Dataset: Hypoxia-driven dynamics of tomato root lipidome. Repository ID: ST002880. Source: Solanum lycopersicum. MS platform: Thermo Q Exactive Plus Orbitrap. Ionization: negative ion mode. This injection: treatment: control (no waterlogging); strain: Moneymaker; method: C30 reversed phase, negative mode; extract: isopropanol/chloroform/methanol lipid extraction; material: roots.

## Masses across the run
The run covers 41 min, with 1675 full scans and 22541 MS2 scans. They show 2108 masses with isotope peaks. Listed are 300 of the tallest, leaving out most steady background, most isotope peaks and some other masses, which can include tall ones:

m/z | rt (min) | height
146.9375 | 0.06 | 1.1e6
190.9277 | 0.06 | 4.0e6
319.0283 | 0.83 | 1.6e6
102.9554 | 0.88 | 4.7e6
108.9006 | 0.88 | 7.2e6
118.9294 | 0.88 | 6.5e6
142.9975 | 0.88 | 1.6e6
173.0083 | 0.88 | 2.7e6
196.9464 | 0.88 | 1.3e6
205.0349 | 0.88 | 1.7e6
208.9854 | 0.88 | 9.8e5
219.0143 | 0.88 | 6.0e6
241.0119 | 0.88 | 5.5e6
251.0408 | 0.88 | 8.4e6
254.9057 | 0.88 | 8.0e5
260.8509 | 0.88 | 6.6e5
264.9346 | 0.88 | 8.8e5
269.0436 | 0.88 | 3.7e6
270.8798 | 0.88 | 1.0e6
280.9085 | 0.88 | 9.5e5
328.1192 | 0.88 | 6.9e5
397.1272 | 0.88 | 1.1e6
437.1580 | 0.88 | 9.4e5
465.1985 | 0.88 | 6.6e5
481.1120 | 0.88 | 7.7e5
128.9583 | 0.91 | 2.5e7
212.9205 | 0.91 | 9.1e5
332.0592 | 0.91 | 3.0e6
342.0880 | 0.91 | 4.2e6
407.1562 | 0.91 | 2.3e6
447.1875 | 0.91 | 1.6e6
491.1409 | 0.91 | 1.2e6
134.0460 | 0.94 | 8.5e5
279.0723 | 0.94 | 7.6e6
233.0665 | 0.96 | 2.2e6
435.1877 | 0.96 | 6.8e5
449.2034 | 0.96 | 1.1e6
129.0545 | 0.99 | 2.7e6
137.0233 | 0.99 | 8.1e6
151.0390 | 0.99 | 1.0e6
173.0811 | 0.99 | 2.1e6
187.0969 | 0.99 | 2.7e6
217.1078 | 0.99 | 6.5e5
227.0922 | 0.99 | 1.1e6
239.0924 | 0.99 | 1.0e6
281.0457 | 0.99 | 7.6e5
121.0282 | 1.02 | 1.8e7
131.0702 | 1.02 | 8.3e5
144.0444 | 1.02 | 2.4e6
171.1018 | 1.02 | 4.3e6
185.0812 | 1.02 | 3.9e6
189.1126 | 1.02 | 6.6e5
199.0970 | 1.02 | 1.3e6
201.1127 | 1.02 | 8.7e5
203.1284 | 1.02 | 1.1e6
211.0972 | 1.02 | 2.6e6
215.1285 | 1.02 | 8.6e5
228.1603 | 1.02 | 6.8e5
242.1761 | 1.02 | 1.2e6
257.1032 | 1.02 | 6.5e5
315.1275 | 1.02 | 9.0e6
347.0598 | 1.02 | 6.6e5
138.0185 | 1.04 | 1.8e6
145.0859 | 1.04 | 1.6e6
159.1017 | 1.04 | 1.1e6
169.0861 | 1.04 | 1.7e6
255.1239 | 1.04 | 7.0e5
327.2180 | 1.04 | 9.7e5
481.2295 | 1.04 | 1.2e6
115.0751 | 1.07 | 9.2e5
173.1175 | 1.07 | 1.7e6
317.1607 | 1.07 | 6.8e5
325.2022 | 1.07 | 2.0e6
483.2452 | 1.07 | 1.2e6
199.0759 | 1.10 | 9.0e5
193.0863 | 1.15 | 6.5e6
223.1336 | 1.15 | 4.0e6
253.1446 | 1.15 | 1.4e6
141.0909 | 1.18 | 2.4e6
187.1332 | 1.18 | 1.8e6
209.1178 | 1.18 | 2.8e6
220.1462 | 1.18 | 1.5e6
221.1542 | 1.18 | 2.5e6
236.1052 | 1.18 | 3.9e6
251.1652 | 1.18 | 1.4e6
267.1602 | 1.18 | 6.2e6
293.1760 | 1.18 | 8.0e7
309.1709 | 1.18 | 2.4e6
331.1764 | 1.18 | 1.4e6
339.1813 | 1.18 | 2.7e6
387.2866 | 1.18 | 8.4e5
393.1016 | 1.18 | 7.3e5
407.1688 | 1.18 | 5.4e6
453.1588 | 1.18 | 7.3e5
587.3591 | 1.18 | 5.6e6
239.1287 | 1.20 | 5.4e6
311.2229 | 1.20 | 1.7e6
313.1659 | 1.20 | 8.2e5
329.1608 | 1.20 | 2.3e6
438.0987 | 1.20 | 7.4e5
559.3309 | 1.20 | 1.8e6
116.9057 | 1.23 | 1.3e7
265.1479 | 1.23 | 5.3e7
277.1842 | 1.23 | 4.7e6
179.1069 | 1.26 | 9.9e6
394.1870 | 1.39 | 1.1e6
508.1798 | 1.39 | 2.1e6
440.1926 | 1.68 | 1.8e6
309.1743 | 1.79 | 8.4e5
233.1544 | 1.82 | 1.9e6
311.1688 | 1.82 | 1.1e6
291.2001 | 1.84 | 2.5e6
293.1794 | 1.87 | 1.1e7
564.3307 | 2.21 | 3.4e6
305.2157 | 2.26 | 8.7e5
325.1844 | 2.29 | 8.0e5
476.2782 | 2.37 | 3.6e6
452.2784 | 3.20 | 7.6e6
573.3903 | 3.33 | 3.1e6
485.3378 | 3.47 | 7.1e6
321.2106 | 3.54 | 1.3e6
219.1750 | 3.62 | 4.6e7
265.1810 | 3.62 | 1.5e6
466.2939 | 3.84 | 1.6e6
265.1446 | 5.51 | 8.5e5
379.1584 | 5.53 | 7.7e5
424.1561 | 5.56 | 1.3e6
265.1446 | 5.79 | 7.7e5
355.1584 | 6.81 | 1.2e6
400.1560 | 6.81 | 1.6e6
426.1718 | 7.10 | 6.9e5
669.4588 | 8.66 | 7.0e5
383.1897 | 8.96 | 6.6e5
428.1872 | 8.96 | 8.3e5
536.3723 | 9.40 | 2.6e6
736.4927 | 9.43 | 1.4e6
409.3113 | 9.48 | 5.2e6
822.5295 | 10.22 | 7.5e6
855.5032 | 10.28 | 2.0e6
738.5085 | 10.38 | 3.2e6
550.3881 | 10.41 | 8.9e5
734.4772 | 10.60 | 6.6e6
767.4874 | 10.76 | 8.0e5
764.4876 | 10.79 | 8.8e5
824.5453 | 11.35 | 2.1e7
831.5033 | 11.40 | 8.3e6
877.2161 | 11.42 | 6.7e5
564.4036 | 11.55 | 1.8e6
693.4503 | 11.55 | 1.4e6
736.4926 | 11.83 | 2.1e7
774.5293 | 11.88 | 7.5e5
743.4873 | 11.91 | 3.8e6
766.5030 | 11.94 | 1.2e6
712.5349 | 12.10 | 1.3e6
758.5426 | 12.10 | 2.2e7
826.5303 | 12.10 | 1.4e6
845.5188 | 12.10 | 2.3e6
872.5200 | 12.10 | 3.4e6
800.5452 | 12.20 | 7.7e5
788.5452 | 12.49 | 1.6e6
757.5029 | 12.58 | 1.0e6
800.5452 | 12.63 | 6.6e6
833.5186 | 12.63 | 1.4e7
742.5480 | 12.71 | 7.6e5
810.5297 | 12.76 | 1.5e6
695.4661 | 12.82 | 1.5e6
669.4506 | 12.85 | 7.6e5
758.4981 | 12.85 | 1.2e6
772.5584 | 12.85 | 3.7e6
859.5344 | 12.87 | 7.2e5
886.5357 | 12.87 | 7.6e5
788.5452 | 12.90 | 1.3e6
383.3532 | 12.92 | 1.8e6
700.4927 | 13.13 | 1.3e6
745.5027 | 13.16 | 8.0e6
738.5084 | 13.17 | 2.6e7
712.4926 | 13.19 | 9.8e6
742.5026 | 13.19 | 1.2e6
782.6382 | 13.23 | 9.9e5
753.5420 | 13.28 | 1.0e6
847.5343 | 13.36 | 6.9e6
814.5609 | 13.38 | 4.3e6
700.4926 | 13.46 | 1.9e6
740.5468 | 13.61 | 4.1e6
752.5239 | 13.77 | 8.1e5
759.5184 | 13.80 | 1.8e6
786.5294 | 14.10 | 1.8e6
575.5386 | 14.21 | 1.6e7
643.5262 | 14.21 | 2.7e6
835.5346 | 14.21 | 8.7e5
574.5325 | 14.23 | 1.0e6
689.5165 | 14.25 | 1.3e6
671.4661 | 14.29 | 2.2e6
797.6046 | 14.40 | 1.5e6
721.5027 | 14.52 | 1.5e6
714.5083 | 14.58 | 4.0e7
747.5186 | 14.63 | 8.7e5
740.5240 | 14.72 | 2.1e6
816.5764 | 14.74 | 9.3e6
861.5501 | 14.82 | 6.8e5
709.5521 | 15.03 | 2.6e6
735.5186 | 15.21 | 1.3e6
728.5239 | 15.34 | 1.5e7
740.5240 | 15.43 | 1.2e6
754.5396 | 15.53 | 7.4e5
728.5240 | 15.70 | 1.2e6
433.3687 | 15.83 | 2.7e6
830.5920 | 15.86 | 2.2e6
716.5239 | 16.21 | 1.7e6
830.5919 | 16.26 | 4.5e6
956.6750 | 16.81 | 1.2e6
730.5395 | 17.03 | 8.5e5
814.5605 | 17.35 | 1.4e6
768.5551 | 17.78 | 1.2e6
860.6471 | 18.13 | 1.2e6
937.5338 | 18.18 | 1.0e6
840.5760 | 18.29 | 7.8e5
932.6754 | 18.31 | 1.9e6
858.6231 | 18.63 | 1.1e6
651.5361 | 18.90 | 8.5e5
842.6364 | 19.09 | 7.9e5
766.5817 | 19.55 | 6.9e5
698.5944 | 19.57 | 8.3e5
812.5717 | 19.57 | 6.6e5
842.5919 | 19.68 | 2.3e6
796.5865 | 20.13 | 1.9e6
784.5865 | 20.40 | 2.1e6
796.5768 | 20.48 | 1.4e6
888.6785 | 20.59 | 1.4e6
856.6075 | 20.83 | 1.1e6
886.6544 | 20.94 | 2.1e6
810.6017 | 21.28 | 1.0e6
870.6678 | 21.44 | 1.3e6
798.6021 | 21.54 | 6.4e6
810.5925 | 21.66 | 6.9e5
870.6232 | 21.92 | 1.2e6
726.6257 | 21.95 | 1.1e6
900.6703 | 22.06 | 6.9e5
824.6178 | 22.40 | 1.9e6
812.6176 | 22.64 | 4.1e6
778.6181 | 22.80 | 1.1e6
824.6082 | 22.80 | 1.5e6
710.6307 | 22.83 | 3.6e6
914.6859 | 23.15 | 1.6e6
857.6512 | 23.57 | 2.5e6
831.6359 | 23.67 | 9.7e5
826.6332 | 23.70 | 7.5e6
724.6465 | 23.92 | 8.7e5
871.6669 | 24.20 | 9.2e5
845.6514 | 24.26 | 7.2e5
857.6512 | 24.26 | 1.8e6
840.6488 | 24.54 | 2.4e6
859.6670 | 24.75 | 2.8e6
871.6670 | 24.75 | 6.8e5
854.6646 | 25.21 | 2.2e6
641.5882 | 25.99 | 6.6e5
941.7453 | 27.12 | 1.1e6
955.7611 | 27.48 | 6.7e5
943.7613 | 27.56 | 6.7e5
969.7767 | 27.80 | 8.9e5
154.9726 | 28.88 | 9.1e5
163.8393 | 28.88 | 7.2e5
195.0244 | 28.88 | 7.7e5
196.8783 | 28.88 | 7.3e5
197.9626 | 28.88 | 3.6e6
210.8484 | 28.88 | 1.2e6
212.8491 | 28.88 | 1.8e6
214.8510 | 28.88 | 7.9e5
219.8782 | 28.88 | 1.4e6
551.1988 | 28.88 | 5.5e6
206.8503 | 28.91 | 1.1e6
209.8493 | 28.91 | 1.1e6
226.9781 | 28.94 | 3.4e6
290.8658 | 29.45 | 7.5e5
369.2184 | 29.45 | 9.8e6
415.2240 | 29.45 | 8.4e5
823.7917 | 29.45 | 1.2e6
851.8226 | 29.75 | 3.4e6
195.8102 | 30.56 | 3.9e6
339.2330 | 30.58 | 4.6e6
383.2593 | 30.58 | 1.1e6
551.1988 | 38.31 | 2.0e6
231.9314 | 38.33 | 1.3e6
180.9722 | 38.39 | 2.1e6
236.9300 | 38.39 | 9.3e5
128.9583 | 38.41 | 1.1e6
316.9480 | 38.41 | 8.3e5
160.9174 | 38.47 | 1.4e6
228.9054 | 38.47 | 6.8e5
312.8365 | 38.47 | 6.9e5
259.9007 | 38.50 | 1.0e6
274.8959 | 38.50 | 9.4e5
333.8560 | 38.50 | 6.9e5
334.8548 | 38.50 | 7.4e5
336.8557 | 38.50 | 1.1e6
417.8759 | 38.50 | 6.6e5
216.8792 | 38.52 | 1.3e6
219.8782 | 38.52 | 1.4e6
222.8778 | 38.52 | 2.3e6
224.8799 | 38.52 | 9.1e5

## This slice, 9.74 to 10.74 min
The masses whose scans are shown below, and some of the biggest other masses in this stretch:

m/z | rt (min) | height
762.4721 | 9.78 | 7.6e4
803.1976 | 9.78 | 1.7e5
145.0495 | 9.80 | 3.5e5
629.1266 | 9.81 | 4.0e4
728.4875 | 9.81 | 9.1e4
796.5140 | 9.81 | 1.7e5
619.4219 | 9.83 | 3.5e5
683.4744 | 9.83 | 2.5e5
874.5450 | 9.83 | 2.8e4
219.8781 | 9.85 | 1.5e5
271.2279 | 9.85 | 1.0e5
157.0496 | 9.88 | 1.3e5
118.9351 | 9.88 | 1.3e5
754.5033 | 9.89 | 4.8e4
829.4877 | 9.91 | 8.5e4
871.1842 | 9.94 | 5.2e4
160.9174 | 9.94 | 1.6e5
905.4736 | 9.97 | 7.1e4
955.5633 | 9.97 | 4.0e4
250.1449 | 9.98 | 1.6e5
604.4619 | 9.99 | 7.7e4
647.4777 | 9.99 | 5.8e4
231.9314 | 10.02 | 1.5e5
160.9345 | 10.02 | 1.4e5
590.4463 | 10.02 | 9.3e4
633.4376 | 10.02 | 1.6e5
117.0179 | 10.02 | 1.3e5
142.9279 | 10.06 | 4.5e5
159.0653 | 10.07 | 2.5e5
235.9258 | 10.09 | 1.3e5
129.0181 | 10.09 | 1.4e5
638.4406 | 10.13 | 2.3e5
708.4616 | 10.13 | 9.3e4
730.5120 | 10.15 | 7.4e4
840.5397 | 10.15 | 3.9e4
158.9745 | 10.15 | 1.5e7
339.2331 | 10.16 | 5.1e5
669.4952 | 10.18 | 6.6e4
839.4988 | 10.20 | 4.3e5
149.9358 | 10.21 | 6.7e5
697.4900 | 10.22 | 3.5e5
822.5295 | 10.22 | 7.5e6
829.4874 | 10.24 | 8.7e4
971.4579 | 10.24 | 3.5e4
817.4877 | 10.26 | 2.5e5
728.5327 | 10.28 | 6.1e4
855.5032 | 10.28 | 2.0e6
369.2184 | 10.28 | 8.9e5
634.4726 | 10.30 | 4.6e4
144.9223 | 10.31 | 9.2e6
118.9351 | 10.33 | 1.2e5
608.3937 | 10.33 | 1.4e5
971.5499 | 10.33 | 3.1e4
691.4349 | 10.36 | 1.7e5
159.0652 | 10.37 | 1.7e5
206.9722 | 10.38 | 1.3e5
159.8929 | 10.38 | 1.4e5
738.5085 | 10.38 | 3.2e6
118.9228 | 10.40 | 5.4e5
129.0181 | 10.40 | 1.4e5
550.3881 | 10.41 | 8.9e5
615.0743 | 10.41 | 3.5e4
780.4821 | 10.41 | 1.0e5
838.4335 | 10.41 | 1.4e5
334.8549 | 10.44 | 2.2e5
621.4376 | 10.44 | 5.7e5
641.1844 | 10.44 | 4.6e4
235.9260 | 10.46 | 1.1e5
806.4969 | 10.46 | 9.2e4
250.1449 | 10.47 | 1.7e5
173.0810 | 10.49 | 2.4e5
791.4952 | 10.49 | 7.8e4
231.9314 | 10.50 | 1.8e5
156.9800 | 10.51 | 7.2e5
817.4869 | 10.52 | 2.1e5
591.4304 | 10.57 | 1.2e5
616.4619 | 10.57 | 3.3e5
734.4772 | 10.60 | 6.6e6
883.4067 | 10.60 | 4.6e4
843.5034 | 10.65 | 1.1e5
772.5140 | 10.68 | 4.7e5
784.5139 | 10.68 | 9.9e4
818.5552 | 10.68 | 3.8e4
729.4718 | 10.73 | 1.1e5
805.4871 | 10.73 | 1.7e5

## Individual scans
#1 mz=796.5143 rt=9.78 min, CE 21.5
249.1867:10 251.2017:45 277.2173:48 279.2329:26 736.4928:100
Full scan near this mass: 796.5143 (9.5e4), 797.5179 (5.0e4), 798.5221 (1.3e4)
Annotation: Level 3: PC 16:2_18:3 | C42H74NO8P | [M+HCOO]-.
Peak formulas, by exact mass: 736.4928 C41H71NO8P- loss of C2H4O2; 279.2329 C18H31O2-; 277.2173 C18H29O2-; 251.2017 C16H27O2-; 249.1867 C16H25O2-

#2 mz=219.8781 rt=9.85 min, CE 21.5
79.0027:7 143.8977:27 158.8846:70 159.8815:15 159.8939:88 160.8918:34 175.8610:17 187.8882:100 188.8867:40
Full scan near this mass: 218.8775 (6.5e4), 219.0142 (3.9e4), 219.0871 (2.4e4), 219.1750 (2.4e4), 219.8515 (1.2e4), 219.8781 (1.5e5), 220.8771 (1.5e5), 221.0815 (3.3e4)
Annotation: Likely inorganic or metal-containing ion. (p = 0.80)

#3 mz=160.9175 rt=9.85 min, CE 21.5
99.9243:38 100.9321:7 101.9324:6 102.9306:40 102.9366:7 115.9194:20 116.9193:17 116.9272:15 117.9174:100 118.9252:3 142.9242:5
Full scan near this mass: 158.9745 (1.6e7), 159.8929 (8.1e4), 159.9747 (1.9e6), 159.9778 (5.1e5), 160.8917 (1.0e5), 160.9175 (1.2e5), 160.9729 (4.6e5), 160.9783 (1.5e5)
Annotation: Likely inorganic or metal-containing ion. (p = 0.80) The spectrum may be mixed.

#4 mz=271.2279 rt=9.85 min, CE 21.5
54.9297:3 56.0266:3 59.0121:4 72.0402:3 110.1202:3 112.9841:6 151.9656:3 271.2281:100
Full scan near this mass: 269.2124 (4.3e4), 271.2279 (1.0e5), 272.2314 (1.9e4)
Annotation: Best ion formula, uncertain: C16H31O3-.

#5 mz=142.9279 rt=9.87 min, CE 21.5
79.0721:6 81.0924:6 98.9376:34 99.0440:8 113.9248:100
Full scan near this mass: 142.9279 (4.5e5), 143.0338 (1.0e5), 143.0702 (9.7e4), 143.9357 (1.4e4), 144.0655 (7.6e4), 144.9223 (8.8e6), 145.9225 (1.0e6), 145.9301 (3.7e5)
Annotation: Likely inorganic or metal-containing ion. (p = 0.80)

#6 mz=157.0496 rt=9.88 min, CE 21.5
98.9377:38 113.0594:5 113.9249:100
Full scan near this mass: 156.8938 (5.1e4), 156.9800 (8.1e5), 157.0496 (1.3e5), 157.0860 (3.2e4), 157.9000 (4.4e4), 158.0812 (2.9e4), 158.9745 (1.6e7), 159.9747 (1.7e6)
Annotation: Likely inorganic or metal-containing ion. (p = 0.80) The spectrum may be mixed.

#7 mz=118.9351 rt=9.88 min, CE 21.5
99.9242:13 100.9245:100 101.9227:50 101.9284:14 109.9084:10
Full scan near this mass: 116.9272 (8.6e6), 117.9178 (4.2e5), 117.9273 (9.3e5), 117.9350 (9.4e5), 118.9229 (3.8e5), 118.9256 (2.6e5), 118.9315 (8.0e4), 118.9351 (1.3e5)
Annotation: Likely inorganic or metal-containing ion. (p = 0.80) The spectrum may be mixed.

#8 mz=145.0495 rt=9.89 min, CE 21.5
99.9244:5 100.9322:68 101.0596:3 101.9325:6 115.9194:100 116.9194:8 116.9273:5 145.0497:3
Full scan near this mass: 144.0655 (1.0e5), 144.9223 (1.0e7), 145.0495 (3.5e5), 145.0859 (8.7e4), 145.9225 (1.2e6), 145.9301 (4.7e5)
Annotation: Likely inorganic or metal-containing ion. (p = 0.80) The spectrum may be mixed.

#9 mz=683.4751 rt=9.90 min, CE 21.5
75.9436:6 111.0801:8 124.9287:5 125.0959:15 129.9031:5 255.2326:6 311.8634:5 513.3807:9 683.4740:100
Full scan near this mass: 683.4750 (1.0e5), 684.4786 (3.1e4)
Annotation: Composition C38H67O10-; not identified further. This scan alone may not settle the call.

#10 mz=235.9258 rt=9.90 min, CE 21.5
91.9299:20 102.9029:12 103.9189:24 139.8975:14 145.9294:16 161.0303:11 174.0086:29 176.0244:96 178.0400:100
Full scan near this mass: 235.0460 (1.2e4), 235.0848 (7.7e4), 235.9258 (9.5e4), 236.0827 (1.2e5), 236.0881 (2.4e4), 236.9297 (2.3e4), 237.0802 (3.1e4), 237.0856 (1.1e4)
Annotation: Likely inorganic or metal-containing ion. This scan alone may not settle the call. (p = 0.78) The spectrum may be mixed.

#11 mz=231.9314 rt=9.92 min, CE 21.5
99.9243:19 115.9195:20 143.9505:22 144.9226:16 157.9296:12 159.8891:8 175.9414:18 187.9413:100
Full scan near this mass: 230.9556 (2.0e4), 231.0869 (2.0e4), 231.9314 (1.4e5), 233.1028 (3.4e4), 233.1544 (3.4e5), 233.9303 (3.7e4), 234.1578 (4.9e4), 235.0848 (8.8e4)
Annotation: Likely inorganic or metal-containing ion. (p = 0.80)

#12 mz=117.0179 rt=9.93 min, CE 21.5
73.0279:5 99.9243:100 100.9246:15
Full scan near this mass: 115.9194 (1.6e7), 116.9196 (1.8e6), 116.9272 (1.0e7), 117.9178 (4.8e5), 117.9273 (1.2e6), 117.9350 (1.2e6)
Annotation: Likely inorganic or metal-containing ion. (p = 0.80) The spectrum may be mixed.

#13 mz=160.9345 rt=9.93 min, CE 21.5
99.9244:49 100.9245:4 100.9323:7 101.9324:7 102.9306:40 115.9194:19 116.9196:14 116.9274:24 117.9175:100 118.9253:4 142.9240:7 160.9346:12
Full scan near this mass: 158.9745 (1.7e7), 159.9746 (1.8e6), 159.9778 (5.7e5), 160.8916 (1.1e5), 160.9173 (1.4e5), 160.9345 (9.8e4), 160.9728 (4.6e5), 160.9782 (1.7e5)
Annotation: Likely inorganic or metal-containing ion. (p = 0.80) The spectrum may be mixed.

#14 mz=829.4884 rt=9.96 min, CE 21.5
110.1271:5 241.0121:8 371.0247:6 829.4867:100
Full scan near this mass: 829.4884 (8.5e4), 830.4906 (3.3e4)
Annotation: A weak lead: PI 34:4, C43H75O13P, [M-H]-.

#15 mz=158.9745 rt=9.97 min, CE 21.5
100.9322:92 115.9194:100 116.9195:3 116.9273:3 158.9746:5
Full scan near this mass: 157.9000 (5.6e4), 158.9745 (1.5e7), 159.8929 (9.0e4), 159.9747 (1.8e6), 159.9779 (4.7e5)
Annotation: Likely inorganic or metal-containing ion. (p = 0.80)

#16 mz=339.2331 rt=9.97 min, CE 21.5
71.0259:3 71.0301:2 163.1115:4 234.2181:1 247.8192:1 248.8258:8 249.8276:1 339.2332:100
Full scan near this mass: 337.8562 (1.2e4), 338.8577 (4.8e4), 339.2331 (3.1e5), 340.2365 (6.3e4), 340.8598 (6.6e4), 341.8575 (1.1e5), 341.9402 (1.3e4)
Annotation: Composition C23H31O2-; not identified further. This scan alone may not settle the call.

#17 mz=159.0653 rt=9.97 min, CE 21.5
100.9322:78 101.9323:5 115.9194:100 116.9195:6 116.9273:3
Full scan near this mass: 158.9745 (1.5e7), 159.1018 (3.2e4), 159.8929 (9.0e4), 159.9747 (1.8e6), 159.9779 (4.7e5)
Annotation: Likely inorganic or metal-containing ion. (p = 0.80) The spectrum may be mixed.

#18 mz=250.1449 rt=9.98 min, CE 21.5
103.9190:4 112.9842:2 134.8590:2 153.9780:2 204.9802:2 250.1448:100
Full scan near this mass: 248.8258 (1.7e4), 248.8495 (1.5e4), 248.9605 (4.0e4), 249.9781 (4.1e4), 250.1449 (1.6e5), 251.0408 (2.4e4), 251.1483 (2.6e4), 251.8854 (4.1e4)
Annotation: Likely inorganic or metal-containing ion. This scan alone may not settle the call. (p = 0.78)

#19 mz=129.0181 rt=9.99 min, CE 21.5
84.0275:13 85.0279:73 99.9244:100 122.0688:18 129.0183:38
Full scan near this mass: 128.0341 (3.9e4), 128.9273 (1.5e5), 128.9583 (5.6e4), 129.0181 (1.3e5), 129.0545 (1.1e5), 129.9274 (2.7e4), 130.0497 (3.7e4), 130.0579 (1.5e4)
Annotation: Likely inorganic or metal-containing ion. This scan alone may not settle the call. (p = 0.78) The spectrum may be mixed.

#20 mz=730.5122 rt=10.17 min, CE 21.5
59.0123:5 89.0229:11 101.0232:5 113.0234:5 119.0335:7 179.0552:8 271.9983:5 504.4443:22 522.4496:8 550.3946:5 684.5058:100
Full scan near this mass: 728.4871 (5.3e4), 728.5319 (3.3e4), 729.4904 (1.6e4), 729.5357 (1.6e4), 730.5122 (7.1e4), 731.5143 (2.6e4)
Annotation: Composition C39H72NO11-; not identified further. (p = 0.96).
Peak formulas, by exact mass: 684.5058 C38H70NO9- loss of CH2O2; 550.3946 C28H56NO9-; 179.0552 C6H11O6-; 113.0234 C5H5O3-

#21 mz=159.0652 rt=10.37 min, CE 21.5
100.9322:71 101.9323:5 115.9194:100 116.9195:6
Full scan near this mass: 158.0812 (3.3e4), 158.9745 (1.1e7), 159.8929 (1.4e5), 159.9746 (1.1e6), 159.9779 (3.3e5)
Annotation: Likely inorganic or metal-containing ion. (p = 0.80) The spectrum may be mixed.

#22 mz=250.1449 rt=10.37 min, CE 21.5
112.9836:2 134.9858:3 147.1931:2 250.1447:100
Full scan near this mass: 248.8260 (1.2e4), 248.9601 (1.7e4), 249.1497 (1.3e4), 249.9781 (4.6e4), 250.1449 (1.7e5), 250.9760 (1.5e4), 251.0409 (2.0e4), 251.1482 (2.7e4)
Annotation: Likely inorganic or metal-containing ion. This scan alone may not settle the call. (p = 0.78)

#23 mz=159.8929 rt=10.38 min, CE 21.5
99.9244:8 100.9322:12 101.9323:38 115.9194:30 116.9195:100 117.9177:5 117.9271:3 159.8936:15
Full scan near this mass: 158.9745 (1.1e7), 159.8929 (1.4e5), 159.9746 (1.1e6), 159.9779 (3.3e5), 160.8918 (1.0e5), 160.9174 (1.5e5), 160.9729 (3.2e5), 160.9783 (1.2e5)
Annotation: Likely inorganic or metal-containing ion. (p = 0.80) The spectrum may be mixed.

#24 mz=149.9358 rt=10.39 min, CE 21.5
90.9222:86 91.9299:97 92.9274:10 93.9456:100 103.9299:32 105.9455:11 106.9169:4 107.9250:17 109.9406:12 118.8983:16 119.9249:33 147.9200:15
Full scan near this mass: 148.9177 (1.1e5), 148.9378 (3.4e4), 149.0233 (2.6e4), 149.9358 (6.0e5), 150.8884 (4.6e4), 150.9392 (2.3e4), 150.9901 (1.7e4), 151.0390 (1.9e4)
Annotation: Likely inorganic or metal-containing ion. (p = 0.80)

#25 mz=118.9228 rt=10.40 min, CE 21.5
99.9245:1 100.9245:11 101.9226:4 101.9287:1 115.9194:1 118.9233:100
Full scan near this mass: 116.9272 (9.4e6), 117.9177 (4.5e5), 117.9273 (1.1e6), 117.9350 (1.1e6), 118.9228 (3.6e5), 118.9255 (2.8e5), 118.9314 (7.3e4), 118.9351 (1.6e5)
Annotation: Likely inorganic or metal-containing ion. (p = 0.80) The spectrum may be mixed.

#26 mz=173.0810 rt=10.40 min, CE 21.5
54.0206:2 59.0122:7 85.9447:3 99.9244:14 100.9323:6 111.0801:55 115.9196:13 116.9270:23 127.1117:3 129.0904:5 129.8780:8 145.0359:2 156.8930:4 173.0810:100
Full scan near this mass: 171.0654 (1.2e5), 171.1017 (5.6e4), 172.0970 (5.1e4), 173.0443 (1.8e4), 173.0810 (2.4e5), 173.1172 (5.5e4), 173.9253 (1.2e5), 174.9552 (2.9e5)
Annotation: Likely inorganic or metal-containing ion. This scan alone may not settle the call. (p = 0.78)

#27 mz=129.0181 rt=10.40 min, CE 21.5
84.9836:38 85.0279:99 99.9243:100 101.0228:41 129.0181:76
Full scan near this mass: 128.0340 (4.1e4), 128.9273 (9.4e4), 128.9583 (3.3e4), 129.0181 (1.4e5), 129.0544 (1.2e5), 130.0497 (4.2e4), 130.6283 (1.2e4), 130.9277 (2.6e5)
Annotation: Likely inorganic or metal-containing ion. (p = 0.80) The spectrum may be mixed.

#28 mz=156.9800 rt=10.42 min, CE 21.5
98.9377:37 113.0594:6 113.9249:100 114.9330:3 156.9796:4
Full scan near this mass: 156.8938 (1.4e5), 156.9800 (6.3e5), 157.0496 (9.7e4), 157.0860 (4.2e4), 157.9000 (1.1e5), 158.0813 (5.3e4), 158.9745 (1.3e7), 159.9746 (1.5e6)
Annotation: Likely inorganic or metal-containing ion. (p = 0.80)

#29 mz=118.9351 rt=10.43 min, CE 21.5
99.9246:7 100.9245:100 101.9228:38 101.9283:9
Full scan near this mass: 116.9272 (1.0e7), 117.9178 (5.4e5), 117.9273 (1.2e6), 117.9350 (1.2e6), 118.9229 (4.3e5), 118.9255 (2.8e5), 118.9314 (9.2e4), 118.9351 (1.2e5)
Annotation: Likely inorganic or metal-containing ion. (p = 0.80) The spectrum may be mixed.

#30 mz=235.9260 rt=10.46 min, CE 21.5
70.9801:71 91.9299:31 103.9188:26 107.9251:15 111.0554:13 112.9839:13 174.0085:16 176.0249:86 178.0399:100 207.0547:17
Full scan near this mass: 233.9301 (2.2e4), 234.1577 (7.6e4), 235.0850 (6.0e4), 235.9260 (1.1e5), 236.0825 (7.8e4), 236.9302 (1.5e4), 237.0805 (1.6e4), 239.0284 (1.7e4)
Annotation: Likely inorganic or metal-containing ion. This scan alone may not settle the call. (p = 0.78)

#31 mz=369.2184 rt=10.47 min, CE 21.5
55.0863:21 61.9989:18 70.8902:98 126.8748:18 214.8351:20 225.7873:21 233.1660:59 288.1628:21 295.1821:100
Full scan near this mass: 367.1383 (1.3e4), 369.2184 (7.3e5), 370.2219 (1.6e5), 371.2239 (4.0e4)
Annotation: Best ion formula, uncertain: C22H29N2O3-. This scan alone may not settle the call.

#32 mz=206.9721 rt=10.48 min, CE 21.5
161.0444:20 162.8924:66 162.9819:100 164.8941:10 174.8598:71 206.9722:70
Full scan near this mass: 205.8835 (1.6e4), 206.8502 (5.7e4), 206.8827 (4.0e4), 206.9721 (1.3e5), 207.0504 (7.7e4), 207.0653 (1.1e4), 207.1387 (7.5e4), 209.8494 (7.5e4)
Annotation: Likely inorganic or metal-containing ion. (p = 0.80) The spectrum may be mixed.

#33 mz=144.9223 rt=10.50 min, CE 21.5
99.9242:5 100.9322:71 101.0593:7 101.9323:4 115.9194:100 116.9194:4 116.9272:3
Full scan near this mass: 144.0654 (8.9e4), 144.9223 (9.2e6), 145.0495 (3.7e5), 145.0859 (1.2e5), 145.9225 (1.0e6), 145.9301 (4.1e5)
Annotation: Likely inorganic or metal-containing ion. (p = 0.80)

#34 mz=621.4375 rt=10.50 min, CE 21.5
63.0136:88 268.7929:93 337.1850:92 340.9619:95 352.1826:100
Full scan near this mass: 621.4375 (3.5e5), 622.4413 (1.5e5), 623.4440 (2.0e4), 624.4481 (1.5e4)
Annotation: Best ion formula, uncertain: C36H61O8-. Some main peaks are unassigned, so the spectrum may be mixed.

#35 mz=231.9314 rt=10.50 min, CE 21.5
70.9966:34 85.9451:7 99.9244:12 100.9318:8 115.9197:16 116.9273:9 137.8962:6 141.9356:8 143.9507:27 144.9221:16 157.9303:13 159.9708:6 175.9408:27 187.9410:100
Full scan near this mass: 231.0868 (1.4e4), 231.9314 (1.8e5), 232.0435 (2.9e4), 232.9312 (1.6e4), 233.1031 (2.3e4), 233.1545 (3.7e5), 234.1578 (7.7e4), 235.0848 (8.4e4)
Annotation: Likely inorganic or metal-containing ion. (p = 0.80)

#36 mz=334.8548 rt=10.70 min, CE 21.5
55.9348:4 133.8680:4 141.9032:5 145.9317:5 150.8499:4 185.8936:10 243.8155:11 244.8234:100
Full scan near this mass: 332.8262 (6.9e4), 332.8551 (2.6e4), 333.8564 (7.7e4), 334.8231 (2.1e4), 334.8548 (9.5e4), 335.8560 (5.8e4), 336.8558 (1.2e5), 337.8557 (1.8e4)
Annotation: Likely inorganic or metal-containing ion. (p = 0.80)

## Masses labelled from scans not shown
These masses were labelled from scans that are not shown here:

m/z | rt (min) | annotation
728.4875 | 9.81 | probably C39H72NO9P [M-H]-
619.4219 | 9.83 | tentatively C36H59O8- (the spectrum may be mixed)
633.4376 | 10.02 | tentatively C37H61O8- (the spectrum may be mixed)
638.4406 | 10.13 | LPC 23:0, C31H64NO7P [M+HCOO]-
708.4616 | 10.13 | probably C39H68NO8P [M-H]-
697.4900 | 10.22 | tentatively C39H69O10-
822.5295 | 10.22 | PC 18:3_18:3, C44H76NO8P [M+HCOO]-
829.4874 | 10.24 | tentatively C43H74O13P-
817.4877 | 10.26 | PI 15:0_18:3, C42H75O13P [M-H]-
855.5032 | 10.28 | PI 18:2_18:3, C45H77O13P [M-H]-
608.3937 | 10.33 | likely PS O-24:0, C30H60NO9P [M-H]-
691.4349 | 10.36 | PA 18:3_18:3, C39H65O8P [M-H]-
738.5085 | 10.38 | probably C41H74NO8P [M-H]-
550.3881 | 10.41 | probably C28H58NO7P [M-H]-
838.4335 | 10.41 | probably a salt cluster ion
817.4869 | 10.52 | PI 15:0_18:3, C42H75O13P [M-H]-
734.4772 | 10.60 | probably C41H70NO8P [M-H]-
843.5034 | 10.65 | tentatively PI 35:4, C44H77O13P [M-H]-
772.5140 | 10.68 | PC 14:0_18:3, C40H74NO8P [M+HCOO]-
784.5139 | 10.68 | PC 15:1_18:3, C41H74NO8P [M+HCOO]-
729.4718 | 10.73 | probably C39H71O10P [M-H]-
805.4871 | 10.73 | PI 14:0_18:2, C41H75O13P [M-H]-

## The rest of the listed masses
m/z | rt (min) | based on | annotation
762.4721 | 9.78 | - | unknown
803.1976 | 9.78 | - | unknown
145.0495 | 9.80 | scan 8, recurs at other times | probably an inorganic or metal-containing ion (perhaps background, or a peak's tail)
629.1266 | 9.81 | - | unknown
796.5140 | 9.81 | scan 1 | PC 16:2_18:3, C42H74NO8P [M+HCOO]-
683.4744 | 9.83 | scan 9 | probably C38H67O10-
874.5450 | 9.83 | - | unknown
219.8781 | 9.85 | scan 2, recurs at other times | probably an inorganic or metal-containing ion (perhaps background, or a peak's tail)
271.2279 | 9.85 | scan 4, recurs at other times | tentatively C16H31O3- (perhaps background, or a peak's tail)
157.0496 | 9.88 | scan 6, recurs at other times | probably an inorganic or metal-containing ion (perhaps background, or a peak's tail)
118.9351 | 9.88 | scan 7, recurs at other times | probably an inorganic or metal-containing ion (perhaps background, or a peak's tail)
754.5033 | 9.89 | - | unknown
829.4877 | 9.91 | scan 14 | tentatively PI 34:4, C43H75O13P [M-H]-
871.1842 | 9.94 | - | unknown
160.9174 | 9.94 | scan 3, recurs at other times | probably an inorganic or metal-containing ion (perhaps background, or a peak's tail)
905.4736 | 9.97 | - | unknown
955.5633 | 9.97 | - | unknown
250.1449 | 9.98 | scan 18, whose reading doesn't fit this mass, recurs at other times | unknown (perhaps background, or a peak's tail)
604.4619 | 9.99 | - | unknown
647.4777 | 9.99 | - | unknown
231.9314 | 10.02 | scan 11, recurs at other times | probably an inorganic or metal-containing ion (perhaps background, or a peak's tail)
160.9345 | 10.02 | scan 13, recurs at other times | probably an inorganic or metal-containing ion (perhaps background, or a peak's tail)
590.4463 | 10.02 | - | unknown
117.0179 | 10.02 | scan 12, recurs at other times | probably an inorganic or metal-containing ion (perhaps background, or a peak's tail)
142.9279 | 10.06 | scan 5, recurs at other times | probably an inorganic or metal-containing ion (perhaps background, or a peak's tail)
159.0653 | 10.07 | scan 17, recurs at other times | probably an inorganic or metal-containing ion (perhaps background, or a peak's tail)
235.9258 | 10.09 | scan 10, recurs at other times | probably an inorganic or metal-containing ion (perhaps background, or a peak's tail)
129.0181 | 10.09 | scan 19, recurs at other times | probably an inorganic or metal-containing ion (perhaps background, or a peak's tail)
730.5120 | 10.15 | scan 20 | C39H72NO11-
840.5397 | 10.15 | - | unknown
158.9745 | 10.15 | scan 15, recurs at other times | probably an inorganic or metal-containing ion (perhaps background, or a peak's tail)
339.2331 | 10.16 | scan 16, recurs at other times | probably C23H31O2- (perhaps background, or a peak's tail)
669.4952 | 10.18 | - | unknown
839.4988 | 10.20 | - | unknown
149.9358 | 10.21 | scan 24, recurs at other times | probably an inorganic or metal-containing ion (perhaps background, or a peak's tail)
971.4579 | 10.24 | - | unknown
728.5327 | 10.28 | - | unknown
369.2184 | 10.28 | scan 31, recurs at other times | tentatively C22H29N2O3- (perhaps background, or a peak's tail)
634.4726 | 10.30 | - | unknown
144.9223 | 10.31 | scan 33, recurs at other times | probably an inorganic or metal-containing ion (perhaps background, or a peak's tail)
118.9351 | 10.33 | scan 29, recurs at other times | probably an inorganic or metal-containing ion (perhaps background, or a peak's tail)
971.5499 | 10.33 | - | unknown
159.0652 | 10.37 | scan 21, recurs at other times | probably an inorganic or metal-containing ion (perhaps background, or a peak's tail)
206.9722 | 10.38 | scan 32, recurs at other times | probably an inorganic or metal-containing ion (perhaps background, or a peak's tail)
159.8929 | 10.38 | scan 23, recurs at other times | probably an inorganic or metal-containing ion (perhaps background, or a peak's tail)
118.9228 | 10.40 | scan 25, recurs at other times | probably an inorganic or metal-containing ion (perhaps background, or a peak's tail)
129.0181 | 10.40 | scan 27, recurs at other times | probably an inorganic or metal-containing ion (perhaps background, or a peak's tail)
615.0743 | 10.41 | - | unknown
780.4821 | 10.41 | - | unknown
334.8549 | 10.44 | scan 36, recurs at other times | probably an inorganic or metal-containing ion (perhaps background, or a peak's tail)
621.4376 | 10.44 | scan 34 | tentatively C36H61O8- (the spectrum may be mixed)
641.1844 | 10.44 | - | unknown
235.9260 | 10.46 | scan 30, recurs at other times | probably an inorganic or metal-containing ion (perhaps background, or a peak's tail)
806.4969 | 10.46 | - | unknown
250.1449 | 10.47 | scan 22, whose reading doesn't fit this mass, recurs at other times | unknown (perhaps background, or a peak's tail)
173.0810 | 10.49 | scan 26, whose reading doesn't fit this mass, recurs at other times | unknown (perhaps background, or a peak's tail)
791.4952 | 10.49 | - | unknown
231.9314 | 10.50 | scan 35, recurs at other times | probably an inorganic or metal-containing ion (perhaps background, or a peak's tail)
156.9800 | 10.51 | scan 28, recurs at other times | probably an inorganic or metal-containing ion (perhaps background, or a peak's tail)
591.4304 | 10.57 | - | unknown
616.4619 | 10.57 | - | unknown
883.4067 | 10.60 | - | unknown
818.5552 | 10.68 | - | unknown